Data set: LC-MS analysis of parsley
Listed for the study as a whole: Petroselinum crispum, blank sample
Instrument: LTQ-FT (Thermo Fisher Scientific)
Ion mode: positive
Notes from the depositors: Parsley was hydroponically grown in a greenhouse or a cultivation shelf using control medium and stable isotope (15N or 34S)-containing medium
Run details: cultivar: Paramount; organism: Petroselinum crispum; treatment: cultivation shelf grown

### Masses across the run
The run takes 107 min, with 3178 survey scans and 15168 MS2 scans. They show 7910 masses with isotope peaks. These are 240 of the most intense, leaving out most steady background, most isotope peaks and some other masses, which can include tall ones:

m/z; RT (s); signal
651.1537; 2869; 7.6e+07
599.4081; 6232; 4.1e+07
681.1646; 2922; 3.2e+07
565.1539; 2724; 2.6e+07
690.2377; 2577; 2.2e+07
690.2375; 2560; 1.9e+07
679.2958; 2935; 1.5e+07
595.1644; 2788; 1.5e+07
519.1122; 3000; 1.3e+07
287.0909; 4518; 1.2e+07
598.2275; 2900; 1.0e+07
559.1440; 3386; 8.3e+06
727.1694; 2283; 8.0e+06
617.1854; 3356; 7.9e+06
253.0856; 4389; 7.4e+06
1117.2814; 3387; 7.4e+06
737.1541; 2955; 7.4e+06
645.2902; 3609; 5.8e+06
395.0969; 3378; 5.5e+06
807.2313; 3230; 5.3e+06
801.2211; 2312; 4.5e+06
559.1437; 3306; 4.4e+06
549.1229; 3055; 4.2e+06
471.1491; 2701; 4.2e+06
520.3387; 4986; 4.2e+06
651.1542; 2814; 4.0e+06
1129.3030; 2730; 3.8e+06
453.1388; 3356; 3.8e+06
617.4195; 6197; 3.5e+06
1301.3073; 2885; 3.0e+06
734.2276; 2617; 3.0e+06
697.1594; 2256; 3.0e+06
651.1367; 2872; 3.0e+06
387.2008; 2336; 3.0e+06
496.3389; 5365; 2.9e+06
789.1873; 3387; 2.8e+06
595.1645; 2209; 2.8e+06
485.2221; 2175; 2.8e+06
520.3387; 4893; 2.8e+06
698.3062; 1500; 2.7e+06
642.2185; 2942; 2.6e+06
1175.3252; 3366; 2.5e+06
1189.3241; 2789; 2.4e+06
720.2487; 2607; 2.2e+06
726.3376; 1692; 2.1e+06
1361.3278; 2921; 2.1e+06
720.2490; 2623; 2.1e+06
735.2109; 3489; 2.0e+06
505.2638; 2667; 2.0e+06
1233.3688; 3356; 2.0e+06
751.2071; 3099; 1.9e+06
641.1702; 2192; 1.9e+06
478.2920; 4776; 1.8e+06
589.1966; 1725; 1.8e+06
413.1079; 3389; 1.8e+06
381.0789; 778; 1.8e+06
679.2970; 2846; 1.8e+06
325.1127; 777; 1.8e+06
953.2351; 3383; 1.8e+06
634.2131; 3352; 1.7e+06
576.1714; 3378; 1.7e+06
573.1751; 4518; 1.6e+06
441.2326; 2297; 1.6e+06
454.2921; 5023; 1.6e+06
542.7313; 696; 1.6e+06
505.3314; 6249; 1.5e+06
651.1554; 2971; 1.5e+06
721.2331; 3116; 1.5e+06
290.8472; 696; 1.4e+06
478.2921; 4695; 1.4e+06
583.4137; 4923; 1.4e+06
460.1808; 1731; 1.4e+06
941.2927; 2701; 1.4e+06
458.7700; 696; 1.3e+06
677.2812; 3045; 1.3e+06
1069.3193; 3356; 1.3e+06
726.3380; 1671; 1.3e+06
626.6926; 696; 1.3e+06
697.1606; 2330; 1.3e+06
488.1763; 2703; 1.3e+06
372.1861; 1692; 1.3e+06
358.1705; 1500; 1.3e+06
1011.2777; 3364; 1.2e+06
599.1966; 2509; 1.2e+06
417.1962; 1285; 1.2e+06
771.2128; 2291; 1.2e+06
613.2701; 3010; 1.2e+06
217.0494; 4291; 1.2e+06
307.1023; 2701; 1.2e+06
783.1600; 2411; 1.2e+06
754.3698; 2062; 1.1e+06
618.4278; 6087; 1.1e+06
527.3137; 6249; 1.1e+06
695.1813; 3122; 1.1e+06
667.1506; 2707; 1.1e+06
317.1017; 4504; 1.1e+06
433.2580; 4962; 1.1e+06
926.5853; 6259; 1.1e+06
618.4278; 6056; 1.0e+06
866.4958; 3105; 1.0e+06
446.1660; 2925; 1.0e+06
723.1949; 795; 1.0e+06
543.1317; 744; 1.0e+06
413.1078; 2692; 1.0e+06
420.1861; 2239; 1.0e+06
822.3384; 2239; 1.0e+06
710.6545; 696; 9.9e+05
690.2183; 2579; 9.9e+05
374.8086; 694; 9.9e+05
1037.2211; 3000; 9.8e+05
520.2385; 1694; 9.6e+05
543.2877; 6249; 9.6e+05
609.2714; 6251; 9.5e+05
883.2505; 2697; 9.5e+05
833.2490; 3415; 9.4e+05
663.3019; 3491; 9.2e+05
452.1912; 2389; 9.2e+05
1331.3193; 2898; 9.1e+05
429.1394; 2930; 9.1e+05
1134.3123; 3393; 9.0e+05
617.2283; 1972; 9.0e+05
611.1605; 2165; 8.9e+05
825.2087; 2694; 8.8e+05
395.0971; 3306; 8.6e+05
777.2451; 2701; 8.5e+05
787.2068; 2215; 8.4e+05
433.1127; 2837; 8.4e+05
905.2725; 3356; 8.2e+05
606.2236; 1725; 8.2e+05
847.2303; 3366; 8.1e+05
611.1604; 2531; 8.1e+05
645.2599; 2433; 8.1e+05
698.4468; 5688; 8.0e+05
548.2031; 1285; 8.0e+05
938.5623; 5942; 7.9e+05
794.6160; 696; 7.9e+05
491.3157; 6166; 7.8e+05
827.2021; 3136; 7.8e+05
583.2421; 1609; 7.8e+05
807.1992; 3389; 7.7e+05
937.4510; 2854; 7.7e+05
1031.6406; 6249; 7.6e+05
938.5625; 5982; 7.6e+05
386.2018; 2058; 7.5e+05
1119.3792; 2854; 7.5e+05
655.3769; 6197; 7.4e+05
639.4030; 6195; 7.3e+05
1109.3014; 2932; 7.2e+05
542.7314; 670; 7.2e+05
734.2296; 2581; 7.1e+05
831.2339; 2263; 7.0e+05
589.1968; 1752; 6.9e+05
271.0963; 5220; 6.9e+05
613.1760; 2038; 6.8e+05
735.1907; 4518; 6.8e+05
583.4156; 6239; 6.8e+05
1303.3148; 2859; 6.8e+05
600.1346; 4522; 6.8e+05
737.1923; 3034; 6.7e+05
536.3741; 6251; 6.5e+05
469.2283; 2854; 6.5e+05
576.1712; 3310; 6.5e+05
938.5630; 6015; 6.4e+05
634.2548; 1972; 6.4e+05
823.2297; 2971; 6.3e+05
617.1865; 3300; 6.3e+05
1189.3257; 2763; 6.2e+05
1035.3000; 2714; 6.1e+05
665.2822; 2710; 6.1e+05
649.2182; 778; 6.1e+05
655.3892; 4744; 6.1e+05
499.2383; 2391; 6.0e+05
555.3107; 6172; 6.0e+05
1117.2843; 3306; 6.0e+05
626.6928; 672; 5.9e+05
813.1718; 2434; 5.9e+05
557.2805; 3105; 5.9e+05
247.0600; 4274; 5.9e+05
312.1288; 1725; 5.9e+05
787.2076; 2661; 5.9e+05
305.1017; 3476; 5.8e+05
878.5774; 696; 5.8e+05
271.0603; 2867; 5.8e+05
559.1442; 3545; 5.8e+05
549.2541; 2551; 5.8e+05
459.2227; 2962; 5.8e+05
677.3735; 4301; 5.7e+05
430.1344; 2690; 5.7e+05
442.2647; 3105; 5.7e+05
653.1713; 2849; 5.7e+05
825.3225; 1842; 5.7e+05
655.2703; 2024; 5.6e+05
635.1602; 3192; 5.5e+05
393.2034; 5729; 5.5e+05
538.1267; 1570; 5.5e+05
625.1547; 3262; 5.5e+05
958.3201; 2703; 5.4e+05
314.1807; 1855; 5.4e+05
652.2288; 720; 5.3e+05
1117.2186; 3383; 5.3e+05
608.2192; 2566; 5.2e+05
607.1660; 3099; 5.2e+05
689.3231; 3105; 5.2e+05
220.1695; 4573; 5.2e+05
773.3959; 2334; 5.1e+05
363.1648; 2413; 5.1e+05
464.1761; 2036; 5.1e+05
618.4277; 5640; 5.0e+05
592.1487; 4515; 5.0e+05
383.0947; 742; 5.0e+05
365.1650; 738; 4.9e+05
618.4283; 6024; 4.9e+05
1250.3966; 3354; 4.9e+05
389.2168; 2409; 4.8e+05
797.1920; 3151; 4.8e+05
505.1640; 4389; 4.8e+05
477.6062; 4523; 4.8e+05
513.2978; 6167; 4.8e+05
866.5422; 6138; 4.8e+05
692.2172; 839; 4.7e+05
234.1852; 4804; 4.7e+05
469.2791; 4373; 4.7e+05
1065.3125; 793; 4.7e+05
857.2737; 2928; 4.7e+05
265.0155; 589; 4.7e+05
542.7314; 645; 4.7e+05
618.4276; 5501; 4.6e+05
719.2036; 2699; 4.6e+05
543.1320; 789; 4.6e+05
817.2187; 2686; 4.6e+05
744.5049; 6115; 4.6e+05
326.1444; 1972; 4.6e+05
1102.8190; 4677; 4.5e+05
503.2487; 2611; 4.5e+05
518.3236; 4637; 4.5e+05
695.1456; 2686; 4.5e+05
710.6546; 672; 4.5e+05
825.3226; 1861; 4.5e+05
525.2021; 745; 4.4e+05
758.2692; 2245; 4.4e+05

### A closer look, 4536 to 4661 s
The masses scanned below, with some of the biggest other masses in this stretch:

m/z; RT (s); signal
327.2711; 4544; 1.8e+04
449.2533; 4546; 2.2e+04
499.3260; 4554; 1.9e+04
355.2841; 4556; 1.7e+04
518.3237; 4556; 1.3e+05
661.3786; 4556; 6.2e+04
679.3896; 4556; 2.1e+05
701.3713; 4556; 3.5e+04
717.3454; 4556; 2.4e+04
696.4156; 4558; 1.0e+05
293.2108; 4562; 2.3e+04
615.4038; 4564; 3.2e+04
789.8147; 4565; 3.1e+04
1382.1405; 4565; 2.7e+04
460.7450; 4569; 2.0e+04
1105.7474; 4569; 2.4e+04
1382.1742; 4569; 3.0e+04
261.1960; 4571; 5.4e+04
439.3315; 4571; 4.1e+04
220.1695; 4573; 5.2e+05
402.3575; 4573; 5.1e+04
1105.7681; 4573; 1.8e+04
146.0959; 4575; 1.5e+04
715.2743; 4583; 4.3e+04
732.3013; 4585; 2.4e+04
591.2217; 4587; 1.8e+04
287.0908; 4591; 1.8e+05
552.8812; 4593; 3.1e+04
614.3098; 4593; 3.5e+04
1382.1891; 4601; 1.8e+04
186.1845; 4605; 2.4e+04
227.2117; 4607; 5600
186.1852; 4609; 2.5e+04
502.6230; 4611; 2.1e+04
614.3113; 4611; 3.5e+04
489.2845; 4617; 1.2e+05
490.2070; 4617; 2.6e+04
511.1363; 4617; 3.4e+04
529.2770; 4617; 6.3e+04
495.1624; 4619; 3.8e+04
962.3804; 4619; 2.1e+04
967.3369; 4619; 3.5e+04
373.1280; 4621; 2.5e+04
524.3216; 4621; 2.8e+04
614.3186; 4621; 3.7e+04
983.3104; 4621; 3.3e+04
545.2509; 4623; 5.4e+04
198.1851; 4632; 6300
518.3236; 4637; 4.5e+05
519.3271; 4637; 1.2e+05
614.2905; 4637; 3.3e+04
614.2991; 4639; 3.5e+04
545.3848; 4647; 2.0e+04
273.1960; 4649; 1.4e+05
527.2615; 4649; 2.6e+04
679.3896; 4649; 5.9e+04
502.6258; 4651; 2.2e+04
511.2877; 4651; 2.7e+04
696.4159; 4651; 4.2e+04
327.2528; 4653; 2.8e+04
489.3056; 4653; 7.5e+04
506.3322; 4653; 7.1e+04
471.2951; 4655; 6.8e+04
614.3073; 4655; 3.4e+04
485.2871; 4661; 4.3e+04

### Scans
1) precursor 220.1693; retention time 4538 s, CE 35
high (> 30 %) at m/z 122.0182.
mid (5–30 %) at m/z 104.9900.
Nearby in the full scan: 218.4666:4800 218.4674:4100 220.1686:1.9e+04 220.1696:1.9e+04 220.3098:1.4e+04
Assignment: Ion formula probably C14H22NO+. A better scan would help confirm this. Much of the strong signal is not assigned to this ion. The spectrum may be mixed.

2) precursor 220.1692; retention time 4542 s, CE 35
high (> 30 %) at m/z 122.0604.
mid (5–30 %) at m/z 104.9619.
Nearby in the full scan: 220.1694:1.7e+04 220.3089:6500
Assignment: Ion formula probably C14H22NO+. Confidence 0.87.
Fragment ions: 122.0604 C7H8NO+ (loss of C7H14)

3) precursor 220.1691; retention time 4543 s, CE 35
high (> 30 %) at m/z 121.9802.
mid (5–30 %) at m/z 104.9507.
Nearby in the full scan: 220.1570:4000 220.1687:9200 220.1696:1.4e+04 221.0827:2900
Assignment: Ion formula probably C14H22NO+. A better scan would help confirm this. Much of the strong signal is not assigned to this ion.

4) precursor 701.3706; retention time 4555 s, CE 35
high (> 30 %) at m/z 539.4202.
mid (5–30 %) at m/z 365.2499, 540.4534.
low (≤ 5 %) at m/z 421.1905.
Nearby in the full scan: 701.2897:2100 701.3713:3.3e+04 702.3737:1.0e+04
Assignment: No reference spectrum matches. Tentative formulas, best first: C37H60NaO7P2+, score 0.10.

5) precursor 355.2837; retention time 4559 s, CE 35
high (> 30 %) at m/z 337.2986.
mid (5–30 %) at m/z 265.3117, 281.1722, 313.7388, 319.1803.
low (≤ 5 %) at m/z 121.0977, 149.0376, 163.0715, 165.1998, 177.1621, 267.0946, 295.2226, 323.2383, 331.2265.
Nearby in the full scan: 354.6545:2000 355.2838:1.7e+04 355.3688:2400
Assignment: Ion formula probably C21H39O4+. A better scan would help confirm this. Much of the strong signal is not assigned to this ion.

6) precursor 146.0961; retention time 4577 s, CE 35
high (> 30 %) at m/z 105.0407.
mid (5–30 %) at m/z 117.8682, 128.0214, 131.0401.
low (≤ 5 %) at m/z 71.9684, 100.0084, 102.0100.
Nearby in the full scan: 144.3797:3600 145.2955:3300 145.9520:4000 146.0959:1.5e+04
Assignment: Ion formula probably C10H12N+. Much of the strong signal is not assigned to this ion.

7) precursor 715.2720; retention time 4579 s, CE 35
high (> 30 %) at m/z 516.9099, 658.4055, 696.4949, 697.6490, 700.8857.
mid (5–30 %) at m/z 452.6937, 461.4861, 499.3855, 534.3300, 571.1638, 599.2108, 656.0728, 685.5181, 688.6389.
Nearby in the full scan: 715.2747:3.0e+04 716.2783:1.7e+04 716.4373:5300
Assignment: Ion formula probably C38H44NaO12+. Much of the strong signal is not assigned to this ion.

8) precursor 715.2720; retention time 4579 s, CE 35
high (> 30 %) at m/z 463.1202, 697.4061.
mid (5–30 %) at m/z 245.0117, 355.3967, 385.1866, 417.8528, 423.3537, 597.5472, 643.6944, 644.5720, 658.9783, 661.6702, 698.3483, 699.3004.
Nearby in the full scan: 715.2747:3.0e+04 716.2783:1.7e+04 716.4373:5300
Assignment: Ion formula probably C38H44NaO12+. Much of the strong signal is not assigned to this ion.

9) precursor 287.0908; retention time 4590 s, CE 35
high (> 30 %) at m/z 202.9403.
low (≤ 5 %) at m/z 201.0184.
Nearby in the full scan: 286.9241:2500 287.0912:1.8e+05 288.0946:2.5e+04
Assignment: Ion formula probably C16H15O5+. A better scan would help confirm this. Much of the strong signal is not assigned to this ion.

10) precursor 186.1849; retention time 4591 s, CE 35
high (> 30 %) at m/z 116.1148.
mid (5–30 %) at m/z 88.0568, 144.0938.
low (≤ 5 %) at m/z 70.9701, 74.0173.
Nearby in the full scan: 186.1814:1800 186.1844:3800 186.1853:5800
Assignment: Ion formula probably C11H24NO+. A better scan would help confirm this. Much of the strong signal is not assigned to this ion.

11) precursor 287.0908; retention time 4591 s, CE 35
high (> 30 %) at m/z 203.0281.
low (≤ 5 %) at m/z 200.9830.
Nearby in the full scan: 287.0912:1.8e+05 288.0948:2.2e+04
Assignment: Ion formula probably C16H15O5+. A better scan would help confirm this. Much of the strong signal is not assigned to this ion.

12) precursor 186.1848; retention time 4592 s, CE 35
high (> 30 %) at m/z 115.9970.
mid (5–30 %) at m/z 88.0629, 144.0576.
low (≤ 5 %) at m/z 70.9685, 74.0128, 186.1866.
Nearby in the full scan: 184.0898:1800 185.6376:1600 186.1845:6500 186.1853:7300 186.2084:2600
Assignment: Ion formula probably C11H24NO+. A better scan would help confirm this. Much of the strong signal is not assigned to this ion. The spectrum may be mixed.

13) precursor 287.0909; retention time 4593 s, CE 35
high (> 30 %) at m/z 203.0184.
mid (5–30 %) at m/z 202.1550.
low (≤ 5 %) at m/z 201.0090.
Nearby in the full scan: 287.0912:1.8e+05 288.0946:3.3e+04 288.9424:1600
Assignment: Ion formula probably C16H15O5+. A better scan would help confirm this. Much of the strong signal is not assigned to this ion.

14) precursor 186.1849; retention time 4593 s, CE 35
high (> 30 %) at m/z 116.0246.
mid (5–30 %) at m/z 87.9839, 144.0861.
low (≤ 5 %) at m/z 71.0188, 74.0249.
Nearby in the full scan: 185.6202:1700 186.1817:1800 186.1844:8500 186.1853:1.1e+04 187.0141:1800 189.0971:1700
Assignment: Ion formula probably C11H24NO+. A better scan would help confirm this. Much of the strong signal is not assigned to this ion. The spectrum may be mixed.

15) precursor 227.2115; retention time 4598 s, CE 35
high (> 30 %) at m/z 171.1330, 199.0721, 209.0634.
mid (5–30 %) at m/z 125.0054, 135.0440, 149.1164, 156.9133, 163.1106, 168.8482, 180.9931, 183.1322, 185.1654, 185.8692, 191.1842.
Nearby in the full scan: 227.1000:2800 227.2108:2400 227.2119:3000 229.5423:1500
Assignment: Ion formula probably C13H27N2O+. Another ion of the same compound would help confirm this. Much of the strong signal is not assigned to this ion. The spectrum may be mixed.

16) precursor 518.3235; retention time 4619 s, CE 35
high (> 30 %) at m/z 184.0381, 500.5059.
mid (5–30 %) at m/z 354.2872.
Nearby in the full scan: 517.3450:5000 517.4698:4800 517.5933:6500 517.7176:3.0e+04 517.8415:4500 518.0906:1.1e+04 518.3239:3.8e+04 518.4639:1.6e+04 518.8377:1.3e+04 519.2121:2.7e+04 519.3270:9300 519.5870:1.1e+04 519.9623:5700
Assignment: Ion formula probably C26H49NO7P+. A better scan would help confirm this. Much of the strong signal is not assigned to this ion. The spectrum may be mixed.

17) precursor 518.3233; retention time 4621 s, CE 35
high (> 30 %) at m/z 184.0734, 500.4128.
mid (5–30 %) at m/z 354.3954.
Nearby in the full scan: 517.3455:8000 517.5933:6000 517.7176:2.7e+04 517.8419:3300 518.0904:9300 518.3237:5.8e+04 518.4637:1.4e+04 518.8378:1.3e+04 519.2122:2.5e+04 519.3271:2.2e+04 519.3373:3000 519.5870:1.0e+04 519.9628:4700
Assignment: Ion formula probably C26H49NO7P+. Much of the strong signal is not assigned to this ion. The spectrum may be mixed.

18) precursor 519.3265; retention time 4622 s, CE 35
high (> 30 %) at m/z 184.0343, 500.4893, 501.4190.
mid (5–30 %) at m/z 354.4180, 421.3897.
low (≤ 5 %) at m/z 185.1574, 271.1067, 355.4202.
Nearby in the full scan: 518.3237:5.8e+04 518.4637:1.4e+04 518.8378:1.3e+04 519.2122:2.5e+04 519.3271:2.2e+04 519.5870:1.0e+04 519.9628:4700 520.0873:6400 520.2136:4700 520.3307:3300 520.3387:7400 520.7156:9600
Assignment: Ion formula probably C26H49NO7P+. What was isolated is the M+1 isotope of that ion. The spectrum may be mixed.

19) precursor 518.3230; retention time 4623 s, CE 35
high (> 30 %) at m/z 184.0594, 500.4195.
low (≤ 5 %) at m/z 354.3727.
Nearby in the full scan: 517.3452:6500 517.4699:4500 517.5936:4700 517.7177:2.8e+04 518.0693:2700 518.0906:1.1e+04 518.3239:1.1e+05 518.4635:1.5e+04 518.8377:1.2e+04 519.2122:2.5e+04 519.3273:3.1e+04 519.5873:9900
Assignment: Ion formula probably C26H49NO7P+. A better scan would help confirm this. Much of the strong signal is not assigned to this ion.

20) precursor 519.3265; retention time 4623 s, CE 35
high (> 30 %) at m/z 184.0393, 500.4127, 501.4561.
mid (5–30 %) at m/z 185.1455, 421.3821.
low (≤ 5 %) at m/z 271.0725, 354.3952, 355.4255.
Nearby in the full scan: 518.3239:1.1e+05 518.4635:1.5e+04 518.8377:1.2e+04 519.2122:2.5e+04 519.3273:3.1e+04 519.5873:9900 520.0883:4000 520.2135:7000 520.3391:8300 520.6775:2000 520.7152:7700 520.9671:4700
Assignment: Ion formula probably C26H49NO7P+. What was isolated is the M+1 isotope of that ion. The spectrum may be mixed.

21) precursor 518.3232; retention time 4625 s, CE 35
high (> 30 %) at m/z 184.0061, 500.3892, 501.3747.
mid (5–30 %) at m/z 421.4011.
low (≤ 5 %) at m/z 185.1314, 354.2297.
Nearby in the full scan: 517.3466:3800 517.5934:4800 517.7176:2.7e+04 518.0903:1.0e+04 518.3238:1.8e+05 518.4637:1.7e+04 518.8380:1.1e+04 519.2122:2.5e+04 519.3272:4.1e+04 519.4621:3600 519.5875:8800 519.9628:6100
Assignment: Ion formula probably C26H49NO7P+. A better scan would help confirm this. Much of the strong signal is not assigned to this ion.

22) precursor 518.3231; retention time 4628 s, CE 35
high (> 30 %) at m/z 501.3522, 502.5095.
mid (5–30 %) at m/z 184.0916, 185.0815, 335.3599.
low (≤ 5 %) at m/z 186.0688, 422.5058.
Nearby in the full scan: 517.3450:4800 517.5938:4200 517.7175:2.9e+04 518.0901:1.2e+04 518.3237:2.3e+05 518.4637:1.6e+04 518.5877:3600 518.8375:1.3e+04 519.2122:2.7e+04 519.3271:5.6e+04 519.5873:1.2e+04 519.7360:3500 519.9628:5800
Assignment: Ion formula probably C26H49NO7P+. A better scan would help confirm this. Much of the strong signal is not assigned to this ion.

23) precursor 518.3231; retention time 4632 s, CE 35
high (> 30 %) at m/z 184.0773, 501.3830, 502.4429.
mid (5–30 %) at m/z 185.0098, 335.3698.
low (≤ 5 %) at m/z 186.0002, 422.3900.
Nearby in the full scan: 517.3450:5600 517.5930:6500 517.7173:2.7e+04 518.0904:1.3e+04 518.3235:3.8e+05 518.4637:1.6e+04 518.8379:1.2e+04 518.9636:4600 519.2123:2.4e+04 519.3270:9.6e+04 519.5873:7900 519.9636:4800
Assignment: Ion formula probably C26H49NO7P+. A better scan would help confirm this. Much of the strong signal is not assigned to this ion.

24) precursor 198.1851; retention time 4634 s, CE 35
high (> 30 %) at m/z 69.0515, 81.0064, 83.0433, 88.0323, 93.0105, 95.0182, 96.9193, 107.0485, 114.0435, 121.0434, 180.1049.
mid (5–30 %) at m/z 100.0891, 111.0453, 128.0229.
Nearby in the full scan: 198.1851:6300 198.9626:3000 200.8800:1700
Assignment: Ion formula probably C12H24NO+. Much of the strong signal is not assigned to this ion.

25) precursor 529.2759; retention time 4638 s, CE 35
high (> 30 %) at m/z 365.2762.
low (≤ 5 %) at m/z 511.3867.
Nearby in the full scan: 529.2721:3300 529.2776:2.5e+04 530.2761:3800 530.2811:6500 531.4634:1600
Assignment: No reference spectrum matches. Tentative formulas, best first: C25H41N2O10+, score 0.33.

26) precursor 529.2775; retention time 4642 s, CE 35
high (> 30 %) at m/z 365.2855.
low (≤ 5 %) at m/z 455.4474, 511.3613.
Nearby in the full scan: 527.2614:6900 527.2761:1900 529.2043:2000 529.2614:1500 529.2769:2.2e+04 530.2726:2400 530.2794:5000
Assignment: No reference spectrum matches. Tentative formulas, best first: C30H41O8+, score 0.09.

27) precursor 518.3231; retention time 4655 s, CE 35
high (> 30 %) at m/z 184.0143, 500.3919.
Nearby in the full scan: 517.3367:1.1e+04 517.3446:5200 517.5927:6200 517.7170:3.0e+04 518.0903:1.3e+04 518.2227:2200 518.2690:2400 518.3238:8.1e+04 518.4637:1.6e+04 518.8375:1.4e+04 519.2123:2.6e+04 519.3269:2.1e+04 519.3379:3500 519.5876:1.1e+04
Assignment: Ion formula probably C26H49NO7P+. A better scan would help confirm this. Much of the strong signal is not assigned to this ion. The spectrum may be mixed.

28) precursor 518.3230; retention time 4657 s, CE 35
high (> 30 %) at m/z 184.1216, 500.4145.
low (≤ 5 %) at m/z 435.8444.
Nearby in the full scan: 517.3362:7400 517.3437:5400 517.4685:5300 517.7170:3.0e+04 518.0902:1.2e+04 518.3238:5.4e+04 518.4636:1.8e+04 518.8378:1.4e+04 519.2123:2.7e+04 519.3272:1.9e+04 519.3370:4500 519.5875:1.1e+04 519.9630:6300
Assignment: Ion formula probably C26H49NO7P+. A better scan would help confirm this. Much of the strong signal is not assigned to this ion. The spectrum may be mixed.

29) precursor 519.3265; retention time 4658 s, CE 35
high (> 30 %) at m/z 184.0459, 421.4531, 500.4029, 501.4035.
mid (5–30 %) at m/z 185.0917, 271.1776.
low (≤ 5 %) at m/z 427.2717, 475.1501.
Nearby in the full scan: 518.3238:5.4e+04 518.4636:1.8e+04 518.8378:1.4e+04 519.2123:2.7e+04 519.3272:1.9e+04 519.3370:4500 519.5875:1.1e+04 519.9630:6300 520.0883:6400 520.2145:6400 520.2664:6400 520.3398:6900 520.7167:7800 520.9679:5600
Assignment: Ion formula probably C26H49NO7P+. What was isolated is the M+1 isotope of that ion. The spectrum may be mixed.

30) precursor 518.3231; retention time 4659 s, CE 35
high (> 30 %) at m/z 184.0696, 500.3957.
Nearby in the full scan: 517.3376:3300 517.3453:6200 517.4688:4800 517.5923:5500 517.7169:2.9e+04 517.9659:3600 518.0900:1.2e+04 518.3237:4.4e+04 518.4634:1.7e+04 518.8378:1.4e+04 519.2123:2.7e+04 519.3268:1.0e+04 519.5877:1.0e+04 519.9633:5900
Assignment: Ion formula probably C26H49NO7P+. Much of the strong signal is not assigned to this ion. The spectrum may be mixed.

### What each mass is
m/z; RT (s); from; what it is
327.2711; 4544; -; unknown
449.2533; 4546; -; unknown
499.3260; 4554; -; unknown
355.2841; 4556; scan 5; tentatively C21H39O4+ (the spectrum may be mixed)
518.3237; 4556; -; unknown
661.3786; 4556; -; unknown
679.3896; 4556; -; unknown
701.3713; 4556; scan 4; unknown
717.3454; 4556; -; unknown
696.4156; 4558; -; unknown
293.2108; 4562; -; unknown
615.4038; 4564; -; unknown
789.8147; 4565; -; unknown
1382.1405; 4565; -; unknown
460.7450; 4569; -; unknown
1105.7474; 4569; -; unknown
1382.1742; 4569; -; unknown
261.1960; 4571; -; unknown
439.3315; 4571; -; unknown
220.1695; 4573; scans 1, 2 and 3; tentatively C14H22NO+ (the spectrum may be mixed)
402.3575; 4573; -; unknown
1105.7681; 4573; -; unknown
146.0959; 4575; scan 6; tentatively C10H12N+ (the spectrum may be mixed)
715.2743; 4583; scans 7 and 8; tentatively C38H44NaO12+ (the spectrum may be mixed)
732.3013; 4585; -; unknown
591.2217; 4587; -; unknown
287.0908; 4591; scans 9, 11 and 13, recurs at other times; tentatively C16H15O5+ (the spectrum may be mixed) (perhaps background, or a peak's tail)
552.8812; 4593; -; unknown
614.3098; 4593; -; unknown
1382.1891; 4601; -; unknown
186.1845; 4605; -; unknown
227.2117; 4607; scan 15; tentatively C13H27N2O+ (the spectrum may be mixed)
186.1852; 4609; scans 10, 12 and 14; tentatively C11H24NO+ (the spectrum may be mixed)
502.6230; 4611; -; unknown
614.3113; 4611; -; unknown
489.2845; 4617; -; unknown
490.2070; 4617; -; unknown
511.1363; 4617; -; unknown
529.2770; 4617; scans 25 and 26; unknown
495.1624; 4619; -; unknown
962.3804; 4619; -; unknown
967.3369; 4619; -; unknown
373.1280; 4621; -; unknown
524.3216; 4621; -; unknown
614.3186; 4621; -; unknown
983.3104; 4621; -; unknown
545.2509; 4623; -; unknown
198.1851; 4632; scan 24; tentatively C12H24NO+ (the spectrum may be mixed)
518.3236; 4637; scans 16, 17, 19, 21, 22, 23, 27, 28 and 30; tentatively C26H49NO7P+ (the spectrum may be mixed)
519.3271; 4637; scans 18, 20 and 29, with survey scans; probably an isotope peak of 518.3236
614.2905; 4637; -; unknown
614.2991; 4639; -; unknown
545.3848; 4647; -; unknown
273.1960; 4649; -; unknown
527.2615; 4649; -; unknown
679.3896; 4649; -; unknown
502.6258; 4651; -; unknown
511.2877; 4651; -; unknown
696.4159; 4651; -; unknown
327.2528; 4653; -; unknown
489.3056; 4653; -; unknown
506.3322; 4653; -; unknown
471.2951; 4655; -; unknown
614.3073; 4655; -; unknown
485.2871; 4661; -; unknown